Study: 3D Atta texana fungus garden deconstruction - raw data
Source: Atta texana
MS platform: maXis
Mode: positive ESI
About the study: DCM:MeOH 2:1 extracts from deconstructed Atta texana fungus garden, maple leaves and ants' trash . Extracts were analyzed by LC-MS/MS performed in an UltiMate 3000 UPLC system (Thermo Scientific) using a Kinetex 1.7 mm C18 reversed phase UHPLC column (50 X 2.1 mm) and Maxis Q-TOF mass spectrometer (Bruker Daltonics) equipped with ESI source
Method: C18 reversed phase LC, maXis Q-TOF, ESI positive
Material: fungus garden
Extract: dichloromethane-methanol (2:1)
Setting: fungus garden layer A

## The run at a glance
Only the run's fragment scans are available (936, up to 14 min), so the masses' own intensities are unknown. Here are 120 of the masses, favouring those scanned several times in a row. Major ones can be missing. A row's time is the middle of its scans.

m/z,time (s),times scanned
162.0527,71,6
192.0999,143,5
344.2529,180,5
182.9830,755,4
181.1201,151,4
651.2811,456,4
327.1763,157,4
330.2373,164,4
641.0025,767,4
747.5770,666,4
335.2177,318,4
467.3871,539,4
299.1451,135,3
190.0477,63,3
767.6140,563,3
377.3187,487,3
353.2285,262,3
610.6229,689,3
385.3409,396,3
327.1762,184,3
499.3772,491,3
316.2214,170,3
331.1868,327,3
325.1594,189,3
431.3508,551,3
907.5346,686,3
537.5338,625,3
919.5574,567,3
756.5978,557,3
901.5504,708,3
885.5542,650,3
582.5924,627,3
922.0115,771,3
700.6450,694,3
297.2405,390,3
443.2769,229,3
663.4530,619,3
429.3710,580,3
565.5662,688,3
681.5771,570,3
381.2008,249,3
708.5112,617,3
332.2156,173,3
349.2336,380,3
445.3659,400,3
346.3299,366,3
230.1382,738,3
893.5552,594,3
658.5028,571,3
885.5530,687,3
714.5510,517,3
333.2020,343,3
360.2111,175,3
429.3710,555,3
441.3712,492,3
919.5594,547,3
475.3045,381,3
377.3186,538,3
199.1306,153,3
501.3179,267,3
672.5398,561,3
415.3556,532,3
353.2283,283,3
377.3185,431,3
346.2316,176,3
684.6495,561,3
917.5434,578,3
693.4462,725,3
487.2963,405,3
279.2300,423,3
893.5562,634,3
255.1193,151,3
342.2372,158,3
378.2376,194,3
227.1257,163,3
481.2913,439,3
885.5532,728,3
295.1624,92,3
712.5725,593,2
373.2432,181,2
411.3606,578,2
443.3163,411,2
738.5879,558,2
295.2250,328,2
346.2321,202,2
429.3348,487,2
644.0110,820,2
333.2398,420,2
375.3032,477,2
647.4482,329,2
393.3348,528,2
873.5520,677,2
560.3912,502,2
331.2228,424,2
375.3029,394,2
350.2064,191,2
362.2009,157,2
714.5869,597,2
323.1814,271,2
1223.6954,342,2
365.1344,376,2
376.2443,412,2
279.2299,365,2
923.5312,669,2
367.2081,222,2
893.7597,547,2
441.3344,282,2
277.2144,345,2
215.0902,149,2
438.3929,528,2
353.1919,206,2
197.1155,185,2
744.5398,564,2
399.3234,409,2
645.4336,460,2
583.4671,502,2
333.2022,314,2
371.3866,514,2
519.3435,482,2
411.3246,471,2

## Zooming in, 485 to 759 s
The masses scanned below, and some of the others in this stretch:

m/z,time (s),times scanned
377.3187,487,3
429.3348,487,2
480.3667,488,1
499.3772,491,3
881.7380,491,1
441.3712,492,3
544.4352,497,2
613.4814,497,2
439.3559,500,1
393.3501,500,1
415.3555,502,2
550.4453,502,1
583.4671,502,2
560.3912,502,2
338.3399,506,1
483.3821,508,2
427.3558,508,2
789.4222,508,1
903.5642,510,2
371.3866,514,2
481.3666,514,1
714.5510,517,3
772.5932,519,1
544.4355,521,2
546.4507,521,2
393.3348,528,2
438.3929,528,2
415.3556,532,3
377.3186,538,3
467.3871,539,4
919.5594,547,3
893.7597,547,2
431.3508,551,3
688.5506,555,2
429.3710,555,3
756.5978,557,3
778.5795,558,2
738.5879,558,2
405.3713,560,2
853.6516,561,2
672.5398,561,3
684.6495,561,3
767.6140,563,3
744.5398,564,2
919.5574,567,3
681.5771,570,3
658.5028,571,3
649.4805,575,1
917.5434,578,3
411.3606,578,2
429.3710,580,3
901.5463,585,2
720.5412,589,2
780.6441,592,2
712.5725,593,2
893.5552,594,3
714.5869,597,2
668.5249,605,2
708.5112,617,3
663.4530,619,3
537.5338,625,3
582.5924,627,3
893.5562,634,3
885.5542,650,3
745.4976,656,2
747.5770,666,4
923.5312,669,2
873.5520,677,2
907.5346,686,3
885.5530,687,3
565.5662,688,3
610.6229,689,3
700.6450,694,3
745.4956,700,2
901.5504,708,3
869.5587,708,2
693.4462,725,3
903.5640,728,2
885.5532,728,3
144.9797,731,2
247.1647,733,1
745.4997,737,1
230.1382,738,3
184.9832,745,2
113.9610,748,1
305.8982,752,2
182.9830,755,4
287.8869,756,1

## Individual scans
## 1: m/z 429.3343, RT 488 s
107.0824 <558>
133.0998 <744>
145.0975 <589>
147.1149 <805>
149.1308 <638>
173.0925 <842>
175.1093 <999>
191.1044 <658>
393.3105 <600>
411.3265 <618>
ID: Ion formula C28H45O3+; adduct and structure open. This scan alone may not settle the call. Much of the strong signal is not assigned to this ion.

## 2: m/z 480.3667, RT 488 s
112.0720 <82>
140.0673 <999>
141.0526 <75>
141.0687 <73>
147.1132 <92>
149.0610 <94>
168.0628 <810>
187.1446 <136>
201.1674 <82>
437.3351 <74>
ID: Best ion formula, uncertain: C28H50NO5+. This scan alone may not settle the call. Much of the strong signal is not assigned to this ion.

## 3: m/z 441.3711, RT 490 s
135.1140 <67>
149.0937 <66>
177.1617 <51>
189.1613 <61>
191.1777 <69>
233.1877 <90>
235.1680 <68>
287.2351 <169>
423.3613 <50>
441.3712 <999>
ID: Ion formula C30H49O2+; adduct and structure open. This scan alone may not settle the call.

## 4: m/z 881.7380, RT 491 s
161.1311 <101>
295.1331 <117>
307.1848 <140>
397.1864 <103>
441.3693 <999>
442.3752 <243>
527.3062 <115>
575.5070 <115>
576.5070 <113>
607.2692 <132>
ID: Best ion formula, uncertain: C60H97O4+. This scan alone may not settle the call.

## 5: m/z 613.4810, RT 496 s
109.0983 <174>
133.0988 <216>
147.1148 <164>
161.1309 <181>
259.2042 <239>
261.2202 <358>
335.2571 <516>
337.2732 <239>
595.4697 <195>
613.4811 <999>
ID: Ion formula C39H65O5+; adduct and structure open. This scan alone may not settle the call.

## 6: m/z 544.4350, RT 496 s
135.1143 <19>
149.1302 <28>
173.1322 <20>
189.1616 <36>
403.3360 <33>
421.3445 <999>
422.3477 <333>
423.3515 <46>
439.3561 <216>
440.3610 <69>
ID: Likely formula C34H54O4 ([M+NH4]+, ion C34H58NO4+). Much of the strong signal is not assigned to this ion.

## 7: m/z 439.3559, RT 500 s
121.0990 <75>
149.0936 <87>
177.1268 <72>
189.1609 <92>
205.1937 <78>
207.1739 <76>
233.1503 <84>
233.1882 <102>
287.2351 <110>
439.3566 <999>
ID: Ion formula C30H47O2+; adduct and structure open. This scan alone may not settle the call.

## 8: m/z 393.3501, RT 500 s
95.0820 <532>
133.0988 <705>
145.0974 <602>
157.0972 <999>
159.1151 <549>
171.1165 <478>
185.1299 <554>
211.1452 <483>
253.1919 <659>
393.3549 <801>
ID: By mass alone: 171.1165 C13H15+, 157.0972 C7H13N2O2+. No confident formula. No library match.

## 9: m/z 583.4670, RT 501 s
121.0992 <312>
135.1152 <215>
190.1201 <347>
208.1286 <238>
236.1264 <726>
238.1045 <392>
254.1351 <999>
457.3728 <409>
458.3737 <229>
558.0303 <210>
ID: No confident formula. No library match.

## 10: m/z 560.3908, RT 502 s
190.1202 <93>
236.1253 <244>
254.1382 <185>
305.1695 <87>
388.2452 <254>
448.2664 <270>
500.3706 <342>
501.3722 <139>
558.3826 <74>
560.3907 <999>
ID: Likely formula C31H55NO6 ([M+Na]+, ion C31H55NNaO6+).
Peak assignments: m/z 190.1202 C10H17NNaO+; m/z 236.1253 C11H19NNaO3+; m/z 254.1382 C13H20NO4+; m/z 388.2452 C21H35NNaO4+ loss of C10H20O2; m/z 448.2664 C23H39NNaO6+ loss of C8H16; m/z 500.3706 C29H51NNaO4+ loss of C2H4O2; m/z 560.3907 C31H55NNaO6+ (precursor)

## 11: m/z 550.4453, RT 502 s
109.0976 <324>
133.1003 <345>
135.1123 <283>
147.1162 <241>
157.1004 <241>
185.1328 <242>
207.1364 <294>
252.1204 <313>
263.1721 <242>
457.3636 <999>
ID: Best ion formula, uncertain: C33H60NO5+.

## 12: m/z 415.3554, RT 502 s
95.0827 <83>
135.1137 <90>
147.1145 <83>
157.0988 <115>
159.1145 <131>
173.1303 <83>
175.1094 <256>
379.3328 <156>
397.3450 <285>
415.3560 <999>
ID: Ion formula C28H47O2+; adduct and structure open. This scan alone may not settle the call.

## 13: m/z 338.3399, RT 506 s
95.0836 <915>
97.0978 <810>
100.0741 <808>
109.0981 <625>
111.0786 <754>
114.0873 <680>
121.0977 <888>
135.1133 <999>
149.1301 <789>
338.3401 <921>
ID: Ion formula C22H44NO+; adduct and structure open. This scan alone may not settle the call. Much of the strong signal is not assigned to this ion.

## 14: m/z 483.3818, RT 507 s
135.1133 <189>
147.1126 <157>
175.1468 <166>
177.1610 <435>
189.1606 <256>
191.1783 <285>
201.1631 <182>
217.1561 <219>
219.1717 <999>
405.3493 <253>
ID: Ion formula C32H51O3+; adduct and structure open. This scan alone may not settle the call. Much of the strong signal is not assigned to this ion.

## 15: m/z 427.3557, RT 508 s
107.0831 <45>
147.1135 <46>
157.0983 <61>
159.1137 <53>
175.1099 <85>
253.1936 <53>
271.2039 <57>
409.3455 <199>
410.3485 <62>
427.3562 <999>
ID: Ion formula C29H47O2+; adduct and structure open. This scan alone may not settle the call.

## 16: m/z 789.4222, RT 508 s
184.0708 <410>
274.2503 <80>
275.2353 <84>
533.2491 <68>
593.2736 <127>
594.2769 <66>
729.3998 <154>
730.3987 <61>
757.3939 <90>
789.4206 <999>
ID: Neutral losses: CH4O to 757.3939, C2H4O2 to 729.3998. No confident formula. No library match.

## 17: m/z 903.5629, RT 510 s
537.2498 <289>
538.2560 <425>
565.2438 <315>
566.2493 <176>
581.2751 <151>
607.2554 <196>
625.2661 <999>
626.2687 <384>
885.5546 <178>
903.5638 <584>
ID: Tentatively C=Cc1c(C)c2cc3nc(c4c5nc(cc6[nH]c(cc1[nH]2)c(C)c6CC)C(C)=C5C(=O)OC4(O)C(=O)OC)C(CCC(=O)OCC=C(C)CCCC(C)CCCC(C)CCCC(C)C)C3C or a related isomer (C55H74N4O7, [M+H]+). This scan alone may not settle the call.
Peak assignments: m/z 537.2498 C32H33N4O4+; m/z 565.2438 C33H33N4O5+; m/z 566.2493 C33H34N4O5+•; m/z 581.2751 C34H37N4O5+; m/z 607.2554 C35H35N4O6+; m/z 625.2661 C35H37N4O7+; m/z 885.5546 C55H73N4O6+ loss of H2O; m/z 903.5638 C55H75N4O7+ (precursor)

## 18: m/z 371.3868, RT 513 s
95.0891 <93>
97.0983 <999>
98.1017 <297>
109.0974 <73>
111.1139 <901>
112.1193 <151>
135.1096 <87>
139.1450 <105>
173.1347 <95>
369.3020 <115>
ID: No confident formula. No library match.

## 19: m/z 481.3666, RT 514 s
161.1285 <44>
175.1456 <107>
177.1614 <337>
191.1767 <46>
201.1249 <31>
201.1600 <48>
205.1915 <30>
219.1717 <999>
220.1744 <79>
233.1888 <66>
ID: Best ion formula, uncertain: C32H49O3+. This scan alone may not settle the call. Much of the strong signal is not assigned to this ion.

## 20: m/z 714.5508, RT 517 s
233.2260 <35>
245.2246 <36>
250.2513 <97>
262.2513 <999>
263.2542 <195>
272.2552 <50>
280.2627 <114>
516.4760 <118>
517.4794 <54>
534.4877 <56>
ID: Tentatively the lipid HexCer 34:2;O3 (C40H75NO9, [M+H]+).
Peak assignments: m/z 262.2513 C18H32N+; m/z 280.2627 C18H34NO+; m/z 516.4760 C34H62NO2+ loss of C6H14O7; m/z 534.4877 C34H64NO3+ loss of C6H12O6

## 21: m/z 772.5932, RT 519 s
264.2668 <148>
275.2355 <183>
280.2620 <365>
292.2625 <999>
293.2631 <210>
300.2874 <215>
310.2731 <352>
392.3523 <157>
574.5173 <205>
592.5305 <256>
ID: Probably HexCer 37:2;O4, C43H81NO10, as [M+H]+.
Peak assignments: m/z 275.2355 C19H31O+; m/z 280.2620 C18H34NO+; m/z 292.2625 C19H34NO+; m/z 310.2731 C19H36NO2+; m/z 392.3523 C25H46NO2+; m/z 574.5173 C37H68NO3+ loss of C6H14O7; m/z 592.5305 C37H70NO4+ loss of C6H12O6

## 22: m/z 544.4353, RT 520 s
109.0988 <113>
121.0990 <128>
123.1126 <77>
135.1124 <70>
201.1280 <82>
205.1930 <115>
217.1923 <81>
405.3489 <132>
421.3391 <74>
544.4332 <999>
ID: Best ion formula, uncertain: C34H58NO4+. This scan alone may not settle the call.

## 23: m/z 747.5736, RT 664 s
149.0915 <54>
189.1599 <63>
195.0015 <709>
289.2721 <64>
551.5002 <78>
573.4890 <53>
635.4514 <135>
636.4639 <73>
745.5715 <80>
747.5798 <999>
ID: By mass alone: 149.0915 C5H13N2O3+. No confident formula. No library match.

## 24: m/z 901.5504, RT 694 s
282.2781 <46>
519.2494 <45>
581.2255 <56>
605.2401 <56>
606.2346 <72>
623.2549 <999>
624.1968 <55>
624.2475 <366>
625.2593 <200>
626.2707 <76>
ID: Best ion formula, uncertain: C55H73N4O7+. This scan alone may not settle the call.

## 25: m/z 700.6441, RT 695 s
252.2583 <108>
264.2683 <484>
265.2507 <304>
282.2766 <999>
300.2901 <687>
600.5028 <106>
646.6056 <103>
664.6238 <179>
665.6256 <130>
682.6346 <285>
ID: Likely formula C42H85NO6 ([M+H]+, ion C42H86NO6+).

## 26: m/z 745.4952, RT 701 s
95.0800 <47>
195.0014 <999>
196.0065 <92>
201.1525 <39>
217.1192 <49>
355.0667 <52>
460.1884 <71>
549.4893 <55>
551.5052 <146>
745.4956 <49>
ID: Ion formula C38H75NaO10P+; adduct and structure open.

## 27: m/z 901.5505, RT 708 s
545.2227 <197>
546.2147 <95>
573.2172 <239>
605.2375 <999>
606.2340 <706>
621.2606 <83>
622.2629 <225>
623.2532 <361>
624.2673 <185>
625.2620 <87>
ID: Likely formula C55H72N4O7 ([M+H]+, ion C55H73N4O7+). Class: Tetrapyrroles and derivatives.
Candidates for C55H72N4O7 [M+H]+, with the chance of each: C=Cc1c(C)c2cc3nc(c4c5[nH]c(cc6nc(cc1[nH]2)C(C=O)=C6CC)c(C)c5C(=O)C4(O)C(=O)OC)C(CCC(=O)OCC=C(C)CCCC(C)CCCC(C)CCCC(C)C)C3C: 0.52; none of these: 0.48
Peak assignments: m/z 605.2375 C35H33N4O6+; m/z 606.2340 C36H34N2O7+•; m/z 621.2606 C37H37N2O7+; m/z 624.2673 C36H38N3O7+; m/z 625.2620 C35H37N4O7+

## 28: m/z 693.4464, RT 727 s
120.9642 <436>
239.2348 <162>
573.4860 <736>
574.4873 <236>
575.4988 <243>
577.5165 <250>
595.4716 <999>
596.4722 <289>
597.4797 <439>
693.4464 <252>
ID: Ion formula C37H67NaO8P+; adduct and structure open. This scan alone may not settle the call.

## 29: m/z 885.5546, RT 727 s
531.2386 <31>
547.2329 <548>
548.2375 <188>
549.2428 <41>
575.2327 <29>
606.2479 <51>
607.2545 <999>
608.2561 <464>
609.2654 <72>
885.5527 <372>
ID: Likely formula C55H72N4O6 ([M+H]+, ion C55H73N4O6+). Class: Tetrapyrroles and derivatives.
Peak assignments: m/z 547.2329 C33H31N4O4+; m/z 607.2545 C35H35N4O6+; m/z 885.5527 C55H73N4O6+ (precursor)

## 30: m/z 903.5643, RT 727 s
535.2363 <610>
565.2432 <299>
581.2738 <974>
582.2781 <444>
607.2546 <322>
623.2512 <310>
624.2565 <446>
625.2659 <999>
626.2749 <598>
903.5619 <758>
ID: Best ion formula, uncertain: C55H75N4O7+.
Candidates for C55H74N4O7 [M+H]+, with the chance of each: C=Cc1c(C)c2cc3nc(c4c5nc(cc6[nH]c(cc1[nH]2)c(C)c6CC)C(C)=C5C(=O)OC4(O)C(=O)OC)C(CCC(=O)OCC=C(C)CCCC(C)CCCC(C)CCCC(C)C)C3C: 0.07; CCC1=C(C)C2=NC1=CC1=C(C)C3=C(O)C(O)(C(=O)OC)C(=C4NC(=CC5=NC(=C2)C(C(C)=O)=C5C)C(C)C4CCC(=O)OCC=C(C)CCCC(C)CCCC(C)CCCC(C)C)C3=N1: 0.05; none of these: 0.88
Peak assignments: m/z 535.2363 C32H31N4O4+; m/z 565.2432 C33H33N4O5+; m/z 581.2738 C34H37N4O5+; m/z 607.2546 C35H35N4O6+; m/z 623.2512 C35H35N4O7+; m/z 624.2565 C35H36N4O7+•; m/z 625.2659 C35H37N4O7+; m/z 626.2749 C35H38N4O7+•; m/z 903.5619 C55H75N4O7+ (precursor)

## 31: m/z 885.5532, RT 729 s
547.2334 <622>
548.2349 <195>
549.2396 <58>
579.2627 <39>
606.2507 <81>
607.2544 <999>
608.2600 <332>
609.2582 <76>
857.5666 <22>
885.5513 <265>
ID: Likely formula C55H72N4O6 ([M+H]+, ion C55H73N4O6+). Class: Tetrapyrroles and derivatives.
Peak assignments: m/z 547.2334 C33H31N4O4+; m/z 607.2544 C35H35N4O6+; m/z 885.5513 C55H73N4O6+ (precursor)

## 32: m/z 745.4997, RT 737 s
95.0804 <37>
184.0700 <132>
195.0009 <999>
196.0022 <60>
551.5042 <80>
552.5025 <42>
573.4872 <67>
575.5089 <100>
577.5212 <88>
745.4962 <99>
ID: Ion formula C38H75NaO10P+; adduct and structure open.

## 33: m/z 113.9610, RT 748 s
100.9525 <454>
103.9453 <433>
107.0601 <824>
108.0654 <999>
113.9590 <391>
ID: Reads as inorganic or metal-containing ion. This scan alone may not settle the call.

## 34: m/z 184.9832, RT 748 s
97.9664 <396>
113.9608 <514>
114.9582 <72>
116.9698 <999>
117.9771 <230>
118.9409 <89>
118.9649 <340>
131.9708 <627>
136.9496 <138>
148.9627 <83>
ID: Reads as inorganic or metal-containing ion.

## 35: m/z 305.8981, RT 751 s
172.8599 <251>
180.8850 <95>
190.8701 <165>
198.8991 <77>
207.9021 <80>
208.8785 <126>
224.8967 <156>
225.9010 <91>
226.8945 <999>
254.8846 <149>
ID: Reads as inorganic or metal-containing ion.

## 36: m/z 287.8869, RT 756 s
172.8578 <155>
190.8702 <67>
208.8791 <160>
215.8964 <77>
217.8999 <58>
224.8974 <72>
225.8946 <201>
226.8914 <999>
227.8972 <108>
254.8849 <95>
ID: Reads as inorganic or metal-containing ion.

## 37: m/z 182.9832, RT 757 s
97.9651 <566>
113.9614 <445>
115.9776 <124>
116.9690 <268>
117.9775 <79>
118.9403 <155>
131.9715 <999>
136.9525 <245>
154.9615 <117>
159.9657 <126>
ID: Reads as inorganic or metal-containing ion.

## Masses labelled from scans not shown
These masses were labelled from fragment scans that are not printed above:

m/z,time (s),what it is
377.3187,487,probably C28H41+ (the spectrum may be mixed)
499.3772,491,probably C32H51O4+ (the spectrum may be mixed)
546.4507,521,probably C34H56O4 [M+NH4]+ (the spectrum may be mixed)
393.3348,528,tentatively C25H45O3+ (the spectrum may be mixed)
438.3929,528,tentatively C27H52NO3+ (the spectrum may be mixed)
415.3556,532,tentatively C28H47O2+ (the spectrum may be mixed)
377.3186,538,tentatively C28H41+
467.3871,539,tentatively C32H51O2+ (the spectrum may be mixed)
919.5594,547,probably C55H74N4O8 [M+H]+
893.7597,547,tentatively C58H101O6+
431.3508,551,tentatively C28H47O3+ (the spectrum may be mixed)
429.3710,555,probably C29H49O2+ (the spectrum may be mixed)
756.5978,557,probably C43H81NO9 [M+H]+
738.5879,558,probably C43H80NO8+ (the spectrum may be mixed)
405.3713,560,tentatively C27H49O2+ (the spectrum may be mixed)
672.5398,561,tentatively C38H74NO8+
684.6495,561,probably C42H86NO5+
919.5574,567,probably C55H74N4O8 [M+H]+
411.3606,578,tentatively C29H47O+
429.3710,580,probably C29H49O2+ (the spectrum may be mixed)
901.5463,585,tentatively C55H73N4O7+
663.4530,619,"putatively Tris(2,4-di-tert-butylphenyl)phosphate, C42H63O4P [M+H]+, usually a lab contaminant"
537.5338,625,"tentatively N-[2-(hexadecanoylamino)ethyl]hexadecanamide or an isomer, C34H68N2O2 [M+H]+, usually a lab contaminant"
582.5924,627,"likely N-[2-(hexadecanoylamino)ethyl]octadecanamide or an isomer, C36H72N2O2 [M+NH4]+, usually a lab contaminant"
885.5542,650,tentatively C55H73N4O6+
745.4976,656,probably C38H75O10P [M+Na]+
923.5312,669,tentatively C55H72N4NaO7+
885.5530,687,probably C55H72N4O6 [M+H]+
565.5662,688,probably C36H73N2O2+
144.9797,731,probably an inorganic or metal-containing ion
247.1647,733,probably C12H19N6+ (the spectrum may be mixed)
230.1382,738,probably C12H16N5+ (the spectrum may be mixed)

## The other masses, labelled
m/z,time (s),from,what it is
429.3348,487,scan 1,probably C28H45O3+ (the spectrum may be mixed)
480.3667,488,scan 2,tentatively C28H50NO5+ (the spectrum may be mixed)
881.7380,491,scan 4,tentatively C60H97O4+
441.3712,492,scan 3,probably C30H49O2+
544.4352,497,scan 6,probably C34H54O4 [M+NH4]+ (the spectrum may be mixed)
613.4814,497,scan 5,probably C39H65O5+
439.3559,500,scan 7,probably C30H47O2+
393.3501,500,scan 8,unknown
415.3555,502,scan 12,probably C28H47O2+
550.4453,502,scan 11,tentatively C33H60NO5+
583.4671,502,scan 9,unknown
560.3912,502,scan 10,probably C31H55NO6 [M+Na]+
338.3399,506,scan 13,probably C22H44NO+ (the spectrum may be mixed)
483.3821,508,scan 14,probably C32H51O3+ (the spectrum may be mixed)
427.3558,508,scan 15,probably C29H47O2+
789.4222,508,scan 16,unknown
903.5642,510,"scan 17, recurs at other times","tentatively C=Cc1c(C)c2cc3nc(c4c5nc(cc6[nH]c(cc1[nH]2)c(C)c6CC)C(C)=C5C(=O)OC4(O)C(=O)OC)C(CCC(=O)OCC=C(C)CCCC(C)CCCC(C)CCCC(C)C)C3C or an isomer, C55H74N4O7 [M+H]+ (perhaps background, or a peak's tail)"
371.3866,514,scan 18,unknown
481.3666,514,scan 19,tentatively C32H49O3+ (the spectrum may be mixed)
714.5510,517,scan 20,"tentatively HexCer 34:2;O3, C40H75NO9 [M+H]+"
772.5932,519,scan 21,"likely HexCer 37:2;O4, C43H81NO10 [M+H]+"
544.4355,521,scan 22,tentatively C34H58NO4+
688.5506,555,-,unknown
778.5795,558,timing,probably [M+Na]+ of the molecule that gives 756.5978 (C43H81NO9)
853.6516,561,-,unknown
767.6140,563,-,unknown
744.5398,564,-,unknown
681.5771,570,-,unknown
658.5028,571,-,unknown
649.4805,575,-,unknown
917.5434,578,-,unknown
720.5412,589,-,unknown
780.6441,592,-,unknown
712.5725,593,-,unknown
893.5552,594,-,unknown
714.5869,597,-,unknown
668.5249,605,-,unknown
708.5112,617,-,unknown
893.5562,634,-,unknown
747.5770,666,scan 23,unknown
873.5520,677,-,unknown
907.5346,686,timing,probably [M+Na]+ of the molecule that gives 885.5530 (C55H72N4O6)
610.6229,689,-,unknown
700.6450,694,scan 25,probably C42H85NO6 [M+H]+
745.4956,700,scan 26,probably C38H75NaO10P+
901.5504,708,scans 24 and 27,probably C55H72N4O7 [M+H]+
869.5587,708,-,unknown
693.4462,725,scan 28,probably C37H67NaO8P+
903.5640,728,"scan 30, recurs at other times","tentatively C55H75N4O7+ (perhaps background, or a peak's tail)"
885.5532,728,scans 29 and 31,probably C55H72N4O6 [M+H]+
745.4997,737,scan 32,probably C38H75NaO10P+
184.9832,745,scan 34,probably an inorganic or metal-containing ion
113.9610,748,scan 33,probably an inorganic or metal-containing ion
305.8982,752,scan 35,probably an inorganic or metal-containing ion
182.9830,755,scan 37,probably an inorganic or metal-containing ion
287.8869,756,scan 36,probably an inorganic or metal-containing ion

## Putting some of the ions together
- At 557 s, 2 masses probably come from one molecule, C43H81NO9: 756.5978 [M+H]+ and 778.5795 [M+Na]+.
- At 687 s, 2 masses probably come from one molecule, C55H72N4O6: 885.5530 [M+H]+ and 907.5346 [M+Na]+.